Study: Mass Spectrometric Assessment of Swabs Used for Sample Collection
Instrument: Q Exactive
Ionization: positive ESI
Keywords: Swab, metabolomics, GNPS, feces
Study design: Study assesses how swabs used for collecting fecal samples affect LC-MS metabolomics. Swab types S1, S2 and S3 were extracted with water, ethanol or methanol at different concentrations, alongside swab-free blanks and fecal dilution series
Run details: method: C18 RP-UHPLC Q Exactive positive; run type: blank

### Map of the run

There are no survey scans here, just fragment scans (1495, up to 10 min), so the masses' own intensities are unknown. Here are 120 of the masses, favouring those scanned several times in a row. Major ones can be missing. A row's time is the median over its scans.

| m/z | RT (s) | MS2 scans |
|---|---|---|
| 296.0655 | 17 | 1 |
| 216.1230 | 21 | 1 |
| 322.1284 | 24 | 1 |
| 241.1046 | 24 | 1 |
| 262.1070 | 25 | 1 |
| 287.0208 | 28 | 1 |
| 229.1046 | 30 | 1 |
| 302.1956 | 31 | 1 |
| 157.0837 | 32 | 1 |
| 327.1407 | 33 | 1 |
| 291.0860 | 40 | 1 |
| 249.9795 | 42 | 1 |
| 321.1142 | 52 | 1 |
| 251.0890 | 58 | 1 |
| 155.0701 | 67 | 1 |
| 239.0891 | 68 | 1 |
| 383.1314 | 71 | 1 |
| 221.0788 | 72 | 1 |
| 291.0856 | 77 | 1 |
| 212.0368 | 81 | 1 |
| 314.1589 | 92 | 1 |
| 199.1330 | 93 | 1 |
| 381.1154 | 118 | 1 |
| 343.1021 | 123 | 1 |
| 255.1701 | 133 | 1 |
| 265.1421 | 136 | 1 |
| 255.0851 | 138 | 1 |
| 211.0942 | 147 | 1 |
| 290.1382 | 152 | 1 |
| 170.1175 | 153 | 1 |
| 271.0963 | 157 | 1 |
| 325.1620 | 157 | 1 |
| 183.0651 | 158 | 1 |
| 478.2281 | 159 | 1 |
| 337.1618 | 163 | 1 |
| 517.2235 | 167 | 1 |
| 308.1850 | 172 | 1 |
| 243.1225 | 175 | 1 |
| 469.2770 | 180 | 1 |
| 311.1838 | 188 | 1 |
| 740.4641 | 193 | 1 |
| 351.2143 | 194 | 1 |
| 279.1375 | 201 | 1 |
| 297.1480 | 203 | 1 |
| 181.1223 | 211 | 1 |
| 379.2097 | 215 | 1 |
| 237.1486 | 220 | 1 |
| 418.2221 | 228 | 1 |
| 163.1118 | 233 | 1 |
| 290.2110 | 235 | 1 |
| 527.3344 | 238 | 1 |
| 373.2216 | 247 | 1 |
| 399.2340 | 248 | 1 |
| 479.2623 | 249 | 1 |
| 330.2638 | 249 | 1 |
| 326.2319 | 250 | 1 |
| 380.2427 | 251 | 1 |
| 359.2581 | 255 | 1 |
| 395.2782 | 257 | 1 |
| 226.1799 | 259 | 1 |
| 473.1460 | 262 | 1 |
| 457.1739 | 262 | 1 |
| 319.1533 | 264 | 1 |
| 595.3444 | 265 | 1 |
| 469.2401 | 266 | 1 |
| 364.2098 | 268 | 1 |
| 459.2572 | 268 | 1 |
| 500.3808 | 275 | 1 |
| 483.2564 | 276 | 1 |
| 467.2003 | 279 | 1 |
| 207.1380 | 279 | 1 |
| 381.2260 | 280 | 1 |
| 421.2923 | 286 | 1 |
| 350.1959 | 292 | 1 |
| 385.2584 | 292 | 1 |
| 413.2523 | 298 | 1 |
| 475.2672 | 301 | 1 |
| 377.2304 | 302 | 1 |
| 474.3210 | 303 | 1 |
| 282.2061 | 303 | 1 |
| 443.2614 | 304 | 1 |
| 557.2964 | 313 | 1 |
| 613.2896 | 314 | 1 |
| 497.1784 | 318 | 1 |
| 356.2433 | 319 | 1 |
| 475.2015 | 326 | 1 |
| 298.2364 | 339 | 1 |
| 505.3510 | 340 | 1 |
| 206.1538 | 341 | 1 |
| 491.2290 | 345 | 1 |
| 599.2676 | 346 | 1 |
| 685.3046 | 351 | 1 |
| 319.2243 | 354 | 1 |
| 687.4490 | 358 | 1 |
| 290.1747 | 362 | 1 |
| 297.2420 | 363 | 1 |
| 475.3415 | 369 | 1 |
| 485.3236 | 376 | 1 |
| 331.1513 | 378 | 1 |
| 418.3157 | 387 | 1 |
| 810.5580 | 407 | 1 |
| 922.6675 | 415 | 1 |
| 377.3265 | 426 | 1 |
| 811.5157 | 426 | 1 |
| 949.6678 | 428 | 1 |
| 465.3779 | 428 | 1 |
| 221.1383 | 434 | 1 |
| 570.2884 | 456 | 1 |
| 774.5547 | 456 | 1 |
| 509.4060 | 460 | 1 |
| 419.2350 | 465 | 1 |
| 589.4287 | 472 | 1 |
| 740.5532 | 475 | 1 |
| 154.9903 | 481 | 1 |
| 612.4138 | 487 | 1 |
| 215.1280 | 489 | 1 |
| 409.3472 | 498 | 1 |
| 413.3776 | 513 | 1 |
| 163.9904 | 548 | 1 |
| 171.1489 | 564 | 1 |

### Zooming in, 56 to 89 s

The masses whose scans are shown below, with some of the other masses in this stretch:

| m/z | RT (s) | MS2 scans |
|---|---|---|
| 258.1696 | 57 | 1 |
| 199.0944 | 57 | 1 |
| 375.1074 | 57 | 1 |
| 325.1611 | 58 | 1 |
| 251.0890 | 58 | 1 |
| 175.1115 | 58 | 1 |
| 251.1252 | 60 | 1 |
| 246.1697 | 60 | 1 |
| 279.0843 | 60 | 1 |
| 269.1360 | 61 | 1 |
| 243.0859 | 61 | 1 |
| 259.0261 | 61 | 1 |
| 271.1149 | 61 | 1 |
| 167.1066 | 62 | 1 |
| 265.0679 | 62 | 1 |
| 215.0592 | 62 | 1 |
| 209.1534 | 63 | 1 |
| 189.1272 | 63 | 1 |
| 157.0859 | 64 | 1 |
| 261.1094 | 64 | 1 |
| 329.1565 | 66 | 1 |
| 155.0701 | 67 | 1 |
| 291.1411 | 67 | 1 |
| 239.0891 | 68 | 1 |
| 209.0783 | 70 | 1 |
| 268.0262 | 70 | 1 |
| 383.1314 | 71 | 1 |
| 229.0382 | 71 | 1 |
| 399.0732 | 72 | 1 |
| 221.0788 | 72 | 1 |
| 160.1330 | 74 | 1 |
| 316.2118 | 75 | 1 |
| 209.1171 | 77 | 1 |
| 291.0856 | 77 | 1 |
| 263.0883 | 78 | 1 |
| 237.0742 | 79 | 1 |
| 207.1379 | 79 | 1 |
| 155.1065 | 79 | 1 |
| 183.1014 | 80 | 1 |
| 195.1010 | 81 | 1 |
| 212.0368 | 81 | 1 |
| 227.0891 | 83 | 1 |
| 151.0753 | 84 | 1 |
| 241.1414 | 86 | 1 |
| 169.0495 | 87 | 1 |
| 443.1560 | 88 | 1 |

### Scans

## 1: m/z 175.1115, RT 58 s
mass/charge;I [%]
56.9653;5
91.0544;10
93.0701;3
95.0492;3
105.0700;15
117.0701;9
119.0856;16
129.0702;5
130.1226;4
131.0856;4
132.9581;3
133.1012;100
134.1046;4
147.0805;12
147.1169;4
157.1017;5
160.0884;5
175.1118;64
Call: Composition C12H15O+; not identified further.
Fragment ions:
  91.0544 = C7H7+ loss of C5H8O
  105.0700 = C8H9+ loss of C4H6O
  117.0701 = C9H9+ loss of C3H6O
  119.0856 = C9H11+ loss of C3H4O
  129.0702 = C10H9+ loss of C2H6O
  133.1012 = C10H13+ loss of C2H2O
  147.0805 = C10H11O+ loss of C2H4
  147.1169 = C11H15+ loss of CO
  157.1017 = C12H13+ loss of H2O
  175.1118 = C12H15O+ (precursor)

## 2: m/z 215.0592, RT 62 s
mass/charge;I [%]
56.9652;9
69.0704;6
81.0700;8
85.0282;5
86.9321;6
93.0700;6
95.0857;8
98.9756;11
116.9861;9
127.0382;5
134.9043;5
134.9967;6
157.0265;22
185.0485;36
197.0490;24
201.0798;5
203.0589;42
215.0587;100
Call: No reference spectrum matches. No formula scored well. Neutral losses: H2O to 197.0490, CH2O to 185.0485. By mass alone: 95.0857 C7H11+, 93.0700 C7H9+, 85.0282 C4H5O2+, 81.0700 C6H9+, 69.0704 C5H9+.

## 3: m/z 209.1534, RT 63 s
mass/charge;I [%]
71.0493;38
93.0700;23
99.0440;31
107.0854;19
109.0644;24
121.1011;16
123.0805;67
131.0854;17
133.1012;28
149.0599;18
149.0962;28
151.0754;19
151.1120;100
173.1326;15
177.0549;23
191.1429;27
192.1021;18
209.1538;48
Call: Composition C13H21O2+; not identified further.
Fragment ions:
  71.0493 = C4H7O+ loss of C9H14O
  93.0700 = C7H9+ loss of C6H12O2
  99.0440 = C5H7O2+ loss of C8H14
  107.0854 = C8H11+ loss of C5H10O2
  109.0644 = C7H9O+ loss of C6H12O
  121.1011 = C9H13+ loss of C4H8O2
  131.0854 = C10H11+
  133.1012 = C10H13+ loss of C3H8O2
  149.0962 = C10H13O+ loss of C3H8O
  151.0754 = C9H11O2+ loss of C4H10
  151.1120 = C10H15O+ loss of C3H6O
  173.1326 = C13H17+ loss of 2 H2O
  191.1429 = C13H19O+ loss of H2O
  209.1538 = C13H21O2+ (precursor)

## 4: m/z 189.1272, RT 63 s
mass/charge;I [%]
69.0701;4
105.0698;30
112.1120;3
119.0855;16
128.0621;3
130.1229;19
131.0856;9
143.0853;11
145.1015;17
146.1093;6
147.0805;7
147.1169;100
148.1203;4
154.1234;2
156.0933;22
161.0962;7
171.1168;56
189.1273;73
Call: Composition C13H17O+; not identified further.
Fragment ions:
  69.0701 = C5H9+ loss of C8H8O
  105.0698 = C8H9+ loss of C5H8O
  119.0855 = C9H11+ loss of C4H6O
  131.0856 = C10H11+ loss of C3H6O
  143.0853 = C11H11+ loss of C2H6O
  145.1015 = C11H13+ loss of C2H4O
  147.0805 = C10H11O+ loss of C3H6
  147.1169 = C11H15+ loss of C2H2O
  156.0933 = C12H12+•
  161.0962 = C11H13O+ loss of C2H4
  171.1168 = C13H15+ loss of H2O
  189.1273 = C13H17O+ (precursor)

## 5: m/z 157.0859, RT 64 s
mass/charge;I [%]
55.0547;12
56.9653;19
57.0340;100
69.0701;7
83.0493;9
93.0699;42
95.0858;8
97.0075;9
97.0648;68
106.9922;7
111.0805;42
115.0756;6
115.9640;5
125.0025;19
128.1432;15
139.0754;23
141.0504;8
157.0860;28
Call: Composition C8H13O3+; not identified further.
Fragment ions:
  55.0547 = C4H7+ loss of C4H6O3
  57.0340 = C3H5O+ loss of C5H8O2
  69.0701 = C5H9+ loss of C3H4O3
  83.0493 = C5H7O+ loss of C3H6O2
  93.0699 = C7H9+ loss of CH2O2 + H2O
  95.0858 = C7H11+ loss of CH2O3
  97.0648 = C6H9O+ loss of C2H4O2
  111.0805 = C7H11O+ loss of CH2O2
  115.0756 = C6H11O2+ loss of C2H2O
  139.0754 = C8H11O2+ loss of H2O
  157.0860 = C8H13O3+ (precursor)

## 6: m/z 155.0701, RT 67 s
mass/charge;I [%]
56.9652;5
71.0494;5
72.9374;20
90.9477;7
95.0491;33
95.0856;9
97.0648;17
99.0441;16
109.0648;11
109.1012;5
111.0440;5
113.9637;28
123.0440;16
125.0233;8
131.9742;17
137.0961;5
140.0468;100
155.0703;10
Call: Ion C8H11O3+, likely [M+H]+ of C8H10O3; structure open.
Fragment ions:
  71.0494 = C4H7O+ loss of C4H4O2
  95.0491 = C6H7O+ loss of C2H4O2
  97.0648 = C6H9O+ loss of C2H2O2
  99.0441 = C5H7O2+ loss of C3H4O
  109.0648 = C7H9O+ loss of CH2O2
  111.0440 = C6H7O2+ loss of C2H4O
  123.0440 = C7H7O2+ loss of CH4O
  125.0233 = C6H5O3+ loss of C2H6
  140.0468 = C7H8O3+•
  155.0703 = C8H11O3+ (precursor)
Candidates for C8H10O3 [M+H]+, with the chance of each:
  Syringol, COc1cccc(OC)c1O: 0.35
  2,5-Dimethoxyphenol, COc1ccc(OC)c(O)c1: 0.06
  2,4-Dimethoxyphenol, COc1ccc(O)c(OC)c1: 0.04
  other: 0.55

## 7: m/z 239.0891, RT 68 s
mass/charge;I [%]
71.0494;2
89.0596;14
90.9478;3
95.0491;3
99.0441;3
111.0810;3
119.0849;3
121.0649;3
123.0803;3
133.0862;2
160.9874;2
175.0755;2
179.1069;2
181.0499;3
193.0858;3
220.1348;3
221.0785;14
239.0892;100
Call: Ion C10H16NaO5+, likely [M+Na]+ of C10H16O5; structure open. This scan alone may not settle the call.
Fragment ions:
  71.0494 = C4H7O+ loss of C6H9NaO4
  89.0596 = C4H9O2+ loss of C6H7NaO3
  95.0491 = C6H7O+ loss of C4H9NaO4
  99.0441 = C5H7O2+ loss of C5H9NaO3
  111.0810 = C7H11O+ loss of C3H5NaO4
  119.0849 = C9H11+
  121.0649 = C8H9O+
  133.0862 = C6H13O3+ loss of C4H3NaO2
  221.0785 = C10H14NaO4+ loss of H2O
  239.0892 = C10H16NaO5+ (precursor)

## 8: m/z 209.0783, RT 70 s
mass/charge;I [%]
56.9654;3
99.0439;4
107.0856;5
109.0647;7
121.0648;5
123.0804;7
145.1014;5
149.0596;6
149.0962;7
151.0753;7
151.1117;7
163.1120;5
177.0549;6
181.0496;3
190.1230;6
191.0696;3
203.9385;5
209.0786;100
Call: Ion formula probably C9H14NaO4+.

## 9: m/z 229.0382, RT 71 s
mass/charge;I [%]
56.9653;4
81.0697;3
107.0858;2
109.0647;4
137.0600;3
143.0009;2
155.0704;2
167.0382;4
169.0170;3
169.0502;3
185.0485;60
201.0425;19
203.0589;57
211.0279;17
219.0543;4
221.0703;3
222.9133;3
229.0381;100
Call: Likely metal adduct ion.

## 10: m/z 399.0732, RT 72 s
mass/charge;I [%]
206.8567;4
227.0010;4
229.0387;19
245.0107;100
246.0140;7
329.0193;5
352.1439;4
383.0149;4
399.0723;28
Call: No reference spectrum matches. Formula candidates: C17H19O9S+, score 0.18; C16H16N4NaO5S+, score 0.09.

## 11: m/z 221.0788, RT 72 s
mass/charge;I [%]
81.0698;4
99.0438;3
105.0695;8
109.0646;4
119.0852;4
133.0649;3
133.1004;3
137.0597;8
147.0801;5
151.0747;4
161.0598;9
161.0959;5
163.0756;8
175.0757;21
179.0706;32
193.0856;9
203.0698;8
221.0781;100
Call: Ion C10H14NaO4+, likely [M+Na]+ of C10H14O4; structure open. Another ion of the same compound would help confirm this.
Fragment ions:
  81.0698 = C6H9+ loss of C4H5NaO4
  99.0438 = C5H7O2+ loss of C5H7NaO2
  105.0695 = C8H9+ loss of C2H5NaO4
  109.0646 = C7H9O+ loss of C3H5NaO3
  119.0852 = C9H11+ loss of CH3NaO4
  133.0649 = C9H9O+
  137.0597 = C8H9O2+ loss of C2H5NaO2
  147.0801 = C10H11O+
  151.0747 = C9H11O2+ loss of CH3NaO2
  161.0598 = C10H9O2+
  163.0756 = C10H11O2+
  179.0706 = C10H11O3+
  221.0781 = C10H14NaO4+ (precursor)

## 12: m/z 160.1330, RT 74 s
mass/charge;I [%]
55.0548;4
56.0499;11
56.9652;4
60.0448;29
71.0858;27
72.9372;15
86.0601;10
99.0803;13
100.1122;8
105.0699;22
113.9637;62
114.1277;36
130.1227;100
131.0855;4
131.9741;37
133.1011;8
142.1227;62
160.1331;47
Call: Composition C8H18NO2+; not identified further.
Fragment ions:
  55.0548 = C4H7+ loss of C4H11NO2
  56.0499 = C3H6N+ loss of C5H12O2
  60.0448 = C2H6NO+ loss of C6H12O
  71.0858 = C5H11+ loss of C3H7NO2
  86.0601 = C4H8NO+ loss of C4H10O
  99.0803 = C6H11O+ loss of C2H7NO
  100.1122 = C6H14N+ loss of C2H4O2
  114.1277 = C7H16N+ loss of CH2O2
  130.1227 = C7H16NO+ loss of CH2O
  142.1227 = C8H16NO+ loss of H2O
  160.1331 = C8H18NO2+ (precursor)

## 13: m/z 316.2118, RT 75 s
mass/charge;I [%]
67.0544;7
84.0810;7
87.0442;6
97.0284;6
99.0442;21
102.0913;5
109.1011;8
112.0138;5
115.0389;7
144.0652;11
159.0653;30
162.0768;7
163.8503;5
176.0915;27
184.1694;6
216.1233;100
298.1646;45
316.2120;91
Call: [M+H]+ of C16H29NO5; best candidate, uncertain: COC(=O)CCC(=O)OCCN1C(C)(C)CC(O)CC1(C)C.
Fragment ions:
  67.0544 = C5H7+
  84.0810 = C5H10N+
  87.0442 = C4H7O2+
  97.0284 = C5H5O2+
  99.0442 = C5H7O2+
  102.0913 = C5H12NO+
  109.1011 = C8H13+
  115.0389 = C5H7O3+
  144.0652 = C6H10NO3+ loss of C10H20O2
  159.0653 = C7H11O4+ loss of C9H19NO
  162.0768 = C6H12NO4+ loss of C10H18O
  176.0915 = C7H14NO4+ loss of C9H16O
  184.1694 = C11H22NO+ loss of C5H8O4
  216.1233 = C10H18NO4+ loss of C6H12O
  316.2120 = C16H30NO5+ (precursor)
Candidates for C16H29NO5 [M+H]+, with the chance of each:
  COC(=O)CCC(=O)OCCN1C(C)(C)CC(O)CC1(C)C: 0.61
  C=C(CC(=O)OC)OOCCN1C(C)(C)CC(O)CC1(C)C: 0.06
  COC(=O)CCC(=O)OCCN1C(C)(C)CCC(O)C1(C)C: 0.03
  other: 0.30

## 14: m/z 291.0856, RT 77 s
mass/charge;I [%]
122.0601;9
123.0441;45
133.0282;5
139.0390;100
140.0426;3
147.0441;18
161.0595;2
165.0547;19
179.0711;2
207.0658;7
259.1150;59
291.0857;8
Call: [M+H]+ of C15H14O6, probably epicatechin, Oc1cc(O)c2c(c1)OC(c1ccc(O)c(O)c1)C(O)C2.
Fragment ions:
  123.0441 = C7H7O2+ loss of C8H8O4
  133.0282 = C8H5O2+ loss of C7H10O4
  139.0390 = C7H7O3+ loss of C8H8O3
  147.0441 = C9H7O2+ loss of C6H8O4
  165.0547 = C9H9O3+ loss of C6H6O3
  207.0658 = C11H11O4+ loss of C4H4O2
  291.0857 = C15H15O6+ (precursor)
Candidates for C15H14O6 [M+H]+, with the chance of each:
  epicatechin, Oc1cc(O)c2c(c1)OC(c1ccc(O)c(O)c1)C(O)C2: 0.81
  other: 0.19

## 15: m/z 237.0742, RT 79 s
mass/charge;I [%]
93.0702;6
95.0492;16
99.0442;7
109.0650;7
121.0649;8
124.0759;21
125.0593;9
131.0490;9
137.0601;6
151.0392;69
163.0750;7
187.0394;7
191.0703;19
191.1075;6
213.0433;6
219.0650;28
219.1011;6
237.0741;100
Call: Ion formula probably C10H14NaO5+. Another ion of the same compound would help confirm this.
Fragment ions:
  93.0702 = C7H9+ loss of C3H5NaO5
  95.0492 = C6H7O+ loss of C4H7NaO4
  99.0442 = C5H7O2+ loss of C5H7NaO3
  109.0650 = C7H9O+ loss of C3H5NaO4
  121.0649 = C8H9O+ loss of C2H5NaO4
  125.0593 = C7H9O2+ loss of C3H5NaO3
  131.0490 = C9H7O+
  137.0601 = C8H9O2+ loss of C2H5NaO3
  151.0392 = C8H7O3+
  163.0750 = C10H11O2+
  237.0741 = C10H14NaO5+ (precursor)

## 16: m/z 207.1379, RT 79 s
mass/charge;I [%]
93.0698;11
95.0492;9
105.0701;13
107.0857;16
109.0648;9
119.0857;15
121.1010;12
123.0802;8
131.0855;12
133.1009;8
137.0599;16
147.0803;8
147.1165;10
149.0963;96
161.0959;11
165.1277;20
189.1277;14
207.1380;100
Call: Composition C13H19O2+; not identified further.
Fragment ions:
  93.0698 = C7H9+ loss of C6H10O2
  95.0492 = C6H7O+ loss of C7H12O
  105.0701 = C8H9+ loss of C5H10O2
  107.0857 = C8H11+ loss of C5H8O2
  109.0648 = C7H9O+ loss of C6H10O
  119.0857 = C9H11+ loss of C4H8O2
  121.1010 = C9H13+ loss of C4H6O2
  131.0855 = C10H11+ loss of C3H8O2
  133.1009 = C10H13+ loss of C3H6O2
  137.0599 = C8H9O2+ loss of C5H10
  147.0803 = C10H11O+ loss of C3H8O
  147.1165 = C11H15+ loss of C2H4O2
  149.0963 = C10H13O+ loss of C3H6O
  161.0959 = C11H13O+ loss of C2H6O
  165.1277 = C11H17O+ loss of C2H2O
  189.1277 = C13H17O+ loss of H2O
  207.1380 = C13H19O2+ (precursor)

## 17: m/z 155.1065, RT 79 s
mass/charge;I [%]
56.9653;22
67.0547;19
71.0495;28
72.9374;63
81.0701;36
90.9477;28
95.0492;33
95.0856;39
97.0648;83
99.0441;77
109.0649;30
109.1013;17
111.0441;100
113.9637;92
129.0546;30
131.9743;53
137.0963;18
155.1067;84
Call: Ion C9H15O2+, likely [M+H]+ of C9H14O2; structure open.
Fragment ions:
  67.0547 = C5H7+ loss of C4H8O2
  71.0495 = C4H7O+ loss of C5H8O
  81.0701 = C6H9+ loss of C3H6O2
  95.0492 = C6H7O+ loss of C3H8O
  95.0856 = C7H11+ loss of C2H4O2
  97.0648 = C6H9O+ loss of C3H6O
  99.0441 = C5H7O2+ loss of C4H8
  109.0649 = C7H9O+ loss of C2H6O
  109.1013 = C8H13+ loss of CH2O2
  111.0441 = C6H7O2+ loss of C3H8
  137.0963 = C9H13O+ loss of H2O
  155.1067 = C9H15O2+ (precursor)

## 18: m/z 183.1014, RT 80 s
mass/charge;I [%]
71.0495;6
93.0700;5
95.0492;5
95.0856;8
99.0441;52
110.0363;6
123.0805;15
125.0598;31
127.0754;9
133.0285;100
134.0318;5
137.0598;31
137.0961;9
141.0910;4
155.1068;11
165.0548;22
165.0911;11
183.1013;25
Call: Ion C10H15O3+, likely [M+H]+ of C10H14O3; structure open.
Fragment ions:
  71.0495 = C4H7O+ loss of C6H8O2
  93.0700 = C7H9+ loss of C3H6O3
  95.0492 = C6H7O+ loss of C4H8O2
  95.0856 = C7H11+ loss of C3H4O3
  99.0441 = C5H7O2+ loss of C5H8O
  125.0598 = C7H9O2+ loss of C3H6O
  127.0754 = C7H11O2+ loss of C3H4O
  137.0598 = C8H9O2+ loss of C2H6O
  137.0961 = C9H13O+ loss of CH2O2
  141.0910 = C8H13O2+ loss of C2H2O
  155.1068 = C9H15O2+ loss of CO
  165.0911 = C10H13O2+ loss of H2O
  183.1013 = C10H15O3+ (precursor)

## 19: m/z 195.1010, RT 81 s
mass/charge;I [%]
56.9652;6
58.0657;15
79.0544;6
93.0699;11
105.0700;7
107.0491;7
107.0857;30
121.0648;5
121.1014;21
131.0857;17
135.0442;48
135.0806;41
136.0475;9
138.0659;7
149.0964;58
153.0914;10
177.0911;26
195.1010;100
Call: Ion C11H15O3+, likely [M+H]+ of C11H14O3; structure open.
Fragment ions:
  79.0544 = C6H7+ loss of C5H8O3
  93.0699 = C7H9+ loss of C4H6O3
  105.0700 = C8H9+ loss of C3H6O3
  107.0491 = C7H7O+ loss of C4H8O2
  107.0857 = C8H11+ loss of C3H4O3
  121.0648 = C8H9O+ loss of C3H6O2
  121.1014 = C9H13+ loss of C2H2O3
  131.0857 = C10H11+ loss of CH2O2 + H2O
  135.0442 = C8H7O2+ loss of C3H8O
  135.0806 = C9H11O+ loss of C2H4O2
  149.0964 = C10H13O+ loss of CH2O2
  153.0914 = C9H13O2+ loss of C2H2O
  177.0911 = C11H13O2+ loss of H2O
  195.1010 = C11H15O3+ (precursor)
Candidates for C11H14O3 [M+H]+, with the chance of each:
  Galiellalactone, CC1C=C2C(=O)OC3CCC(C1)C23O: 0.19
  Dehydrololiolide, (R)-, CC1(C)CC(=O)CC2(C)OC(=O)C=C12: 0.06
  4a,5-dimethyl-4,5,6,7-tetrahydroisochromene-1,3-dione, CC1CCC=C2C(=O)OC(=O)CC21C: 0.04
  8-methyl-2-oxatricyclo[6.3.0.01,5]undecane-3,9-dione, CC12CCC3CC(=O)OC31CCC2=O: 0.03
  other: 0.68

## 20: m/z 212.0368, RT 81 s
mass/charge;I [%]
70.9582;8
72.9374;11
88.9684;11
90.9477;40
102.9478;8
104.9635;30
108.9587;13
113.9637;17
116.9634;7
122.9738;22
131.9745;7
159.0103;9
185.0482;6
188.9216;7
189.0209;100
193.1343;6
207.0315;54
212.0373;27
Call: Probably not a sample metabolite as such: iron adduct ion, FeC8H14NO2+.

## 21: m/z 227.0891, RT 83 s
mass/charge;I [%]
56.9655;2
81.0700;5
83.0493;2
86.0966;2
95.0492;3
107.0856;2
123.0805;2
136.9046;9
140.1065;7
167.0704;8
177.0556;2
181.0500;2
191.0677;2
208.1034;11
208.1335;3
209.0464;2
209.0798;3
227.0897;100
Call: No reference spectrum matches. No formula scored well. Neutral losses: H2O to 209.0798, 2 H2O to 191.0677. By mass alone: 83.0493 C5H7O+, 81.0700 C6H9+.

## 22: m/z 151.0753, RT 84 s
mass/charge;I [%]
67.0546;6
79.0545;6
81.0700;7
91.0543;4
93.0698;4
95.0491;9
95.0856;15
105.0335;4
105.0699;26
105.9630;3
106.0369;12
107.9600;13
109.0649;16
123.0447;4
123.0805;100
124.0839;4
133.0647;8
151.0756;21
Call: Composition C9H11O2+; not identified further.
Fragment ions:
  67.0546 = C5H7+ loss of C4H4O2
  79.0545 = C6H7+ loss of C3H4O2
  81.0700 = C6H9+ loss of C3H2O2
  93.0698 = C7H9+ loss of C2H2O2
  95.0491 = C6H7O+ loss of C3H4O
  95.0856 = C7H11+ loss of C2O2
  105.0699 = C8H9+ loss of CH2O2
  109.0649 = C7H9O+ loss of C2H2O
  133.0647 = C9H9O+ loss of H2O
  151.0756 = C9H11O2+ (precursor)
Candidates for C9H12O3 [M+H-H2O]+, with the chance of each:
  4-(cyclopenten-1-yl)-4-oxobutanoic acid, O=C(O)CCC(=O)C1=CCCC1: 0.12
  3-(4-oxocyclohex-2-en-1-yl)propanoic acid, O=C(O)CCC1C=CC(=O)CC1: 0.08
  other: 0.80

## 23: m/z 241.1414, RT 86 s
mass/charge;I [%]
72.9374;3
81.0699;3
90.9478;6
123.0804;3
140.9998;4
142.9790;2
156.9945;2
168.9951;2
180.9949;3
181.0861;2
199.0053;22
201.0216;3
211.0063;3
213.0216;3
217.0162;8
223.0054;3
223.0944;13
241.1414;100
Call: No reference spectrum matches. No formula scored well.

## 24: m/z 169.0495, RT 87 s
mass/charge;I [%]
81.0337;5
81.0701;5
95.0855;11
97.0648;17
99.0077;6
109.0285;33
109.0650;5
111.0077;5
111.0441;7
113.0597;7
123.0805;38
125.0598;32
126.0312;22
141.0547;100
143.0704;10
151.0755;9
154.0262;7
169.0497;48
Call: Ion C8H9O4+, likely [M+H]+ of C8H8O4; structure open.
Fragment ions:
  81.0337 = C5H5O+ loss of C3H4O3
  81.0701 = C6H9+ loss of C2O4
  97.0648 = C6H9O+ loss of C2O3
  99.0077 = C4H3O3+ loss of C4H6O
  109.0285 = C6H5O2+ loss of C2H4O2
  111.0077 = C5H3O3+ loss of C3H6O
  111.0441 = C6H7O2+ loss of C2H2O2
  113.0597 = C6H9O2+ loss of C2O2
  125.0598 = C7H9O2+ loss of CO2
  126.0312 = C6H6O3+•
  141.0547 = C7H9O3+ loss of CO
  169.0497 = C8H9O4+ (precursor)
Candidates for C8H8O4 [M+H]+, with the chance of each:
  2,6-Dimethoxyquinone, COC1=CC(=O)C=C(OC)C1=O: 0.18
  2,5-Dimethoxy-1,4-benzoquinone, COC1=CC(=O)C(OC)=CC1=O: 0.14
  4,5-dimethoxycyclohexa-3,5-diene-1,2-dione, COC1=CC(=O)C(=O)C=C1OC: 0.05
  3,5-dimethoxycyclohexa-3,5-diene-1,2-dione, COC1=CC(=O)C(=O)C(OC)=C1: 0.04
  other: 0.59

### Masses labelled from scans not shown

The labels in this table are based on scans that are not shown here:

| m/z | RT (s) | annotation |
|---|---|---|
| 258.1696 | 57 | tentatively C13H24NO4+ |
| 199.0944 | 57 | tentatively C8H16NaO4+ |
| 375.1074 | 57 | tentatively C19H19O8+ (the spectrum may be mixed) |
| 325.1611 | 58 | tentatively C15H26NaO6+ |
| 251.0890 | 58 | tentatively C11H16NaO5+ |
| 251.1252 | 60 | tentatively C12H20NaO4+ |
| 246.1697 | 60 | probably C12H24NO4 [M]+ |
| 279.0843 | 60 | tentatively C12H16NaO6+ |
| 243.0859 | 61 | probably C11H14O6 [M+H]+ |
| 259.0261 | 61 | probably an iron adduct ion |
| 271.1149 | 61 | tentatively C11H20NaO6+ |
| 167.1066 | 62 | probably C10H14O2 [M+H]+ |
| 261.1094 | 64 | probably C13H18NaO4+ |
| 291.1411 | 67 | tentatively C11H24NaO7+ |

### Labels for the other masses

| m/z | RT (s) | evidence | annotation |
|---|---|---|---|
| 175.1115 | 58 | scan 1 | C12H15O+ |
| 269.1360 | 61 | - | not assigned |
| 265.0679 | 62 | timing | probably [M+Na]+ of the molecule that gives 243.0859 (C11H14O6) |
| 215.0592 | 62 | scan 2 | not assigned |
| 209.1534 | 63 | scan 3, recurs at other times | C13H21O2+ (perhaps background, or a peak's tail) |
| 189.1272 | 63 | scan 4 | C13H17O+ |
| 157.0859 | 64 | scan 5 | C8H13O3+ |
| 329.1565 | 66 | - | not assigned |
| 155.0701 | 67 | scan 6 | probably C8H10O3 [M+H]+ |
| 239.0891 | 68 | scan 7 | probably C10H16O5 [M+Na]+ |
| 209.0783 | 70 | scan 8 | tentatively C9H14NaO4+ |
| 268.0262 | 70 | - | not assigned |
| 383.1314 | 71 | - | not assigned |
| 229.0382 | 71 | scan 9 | probably a metal adduct ion |
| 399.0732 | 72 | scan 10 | not assigned |
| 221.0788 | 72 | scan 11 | probably C10H14O4 [M+Na]+ |
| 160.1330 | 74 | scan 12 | C8H18NO2+ |
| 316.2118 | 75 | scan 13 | tentatively COC(=O)CCC(=O)OCCN1C(C)(C)CC(O)CC1(C)C, C16H29NO5 [M+H]+, usually a lab contaminant |
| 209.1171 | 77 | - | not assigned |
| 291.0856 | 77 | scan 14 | likely epicatechin, C15H14O6 [M+H]+ |
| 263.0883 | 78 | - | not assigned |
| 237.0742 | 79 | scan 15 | tentatively C10H14NaO5+ |
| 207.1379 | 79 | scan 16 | C13H19O2+ |
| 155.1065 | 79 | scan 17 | probably C9H14O2 [M+H]+ |
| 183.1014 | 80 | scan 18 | probably C10H14O3 [M+H]+ |
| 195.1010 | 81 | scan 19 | probably C11H14O3 [M+H]+ |
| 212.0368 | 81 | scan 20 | probably an iron adduct ion |
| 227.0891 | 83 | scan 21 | not assigned |
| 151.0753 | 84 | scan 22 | C9H11O2+ |
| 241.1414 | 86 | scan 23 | not assigned |
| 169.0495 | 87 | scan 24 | probably C8H8O4 [M+H]+ |
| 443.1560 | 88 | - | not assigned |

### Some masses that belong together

- At 61 s, 2 masses probably come from one molecule, C11H14O6: 243.0859 [M+H]+ and 265.0679 [M+Na]+.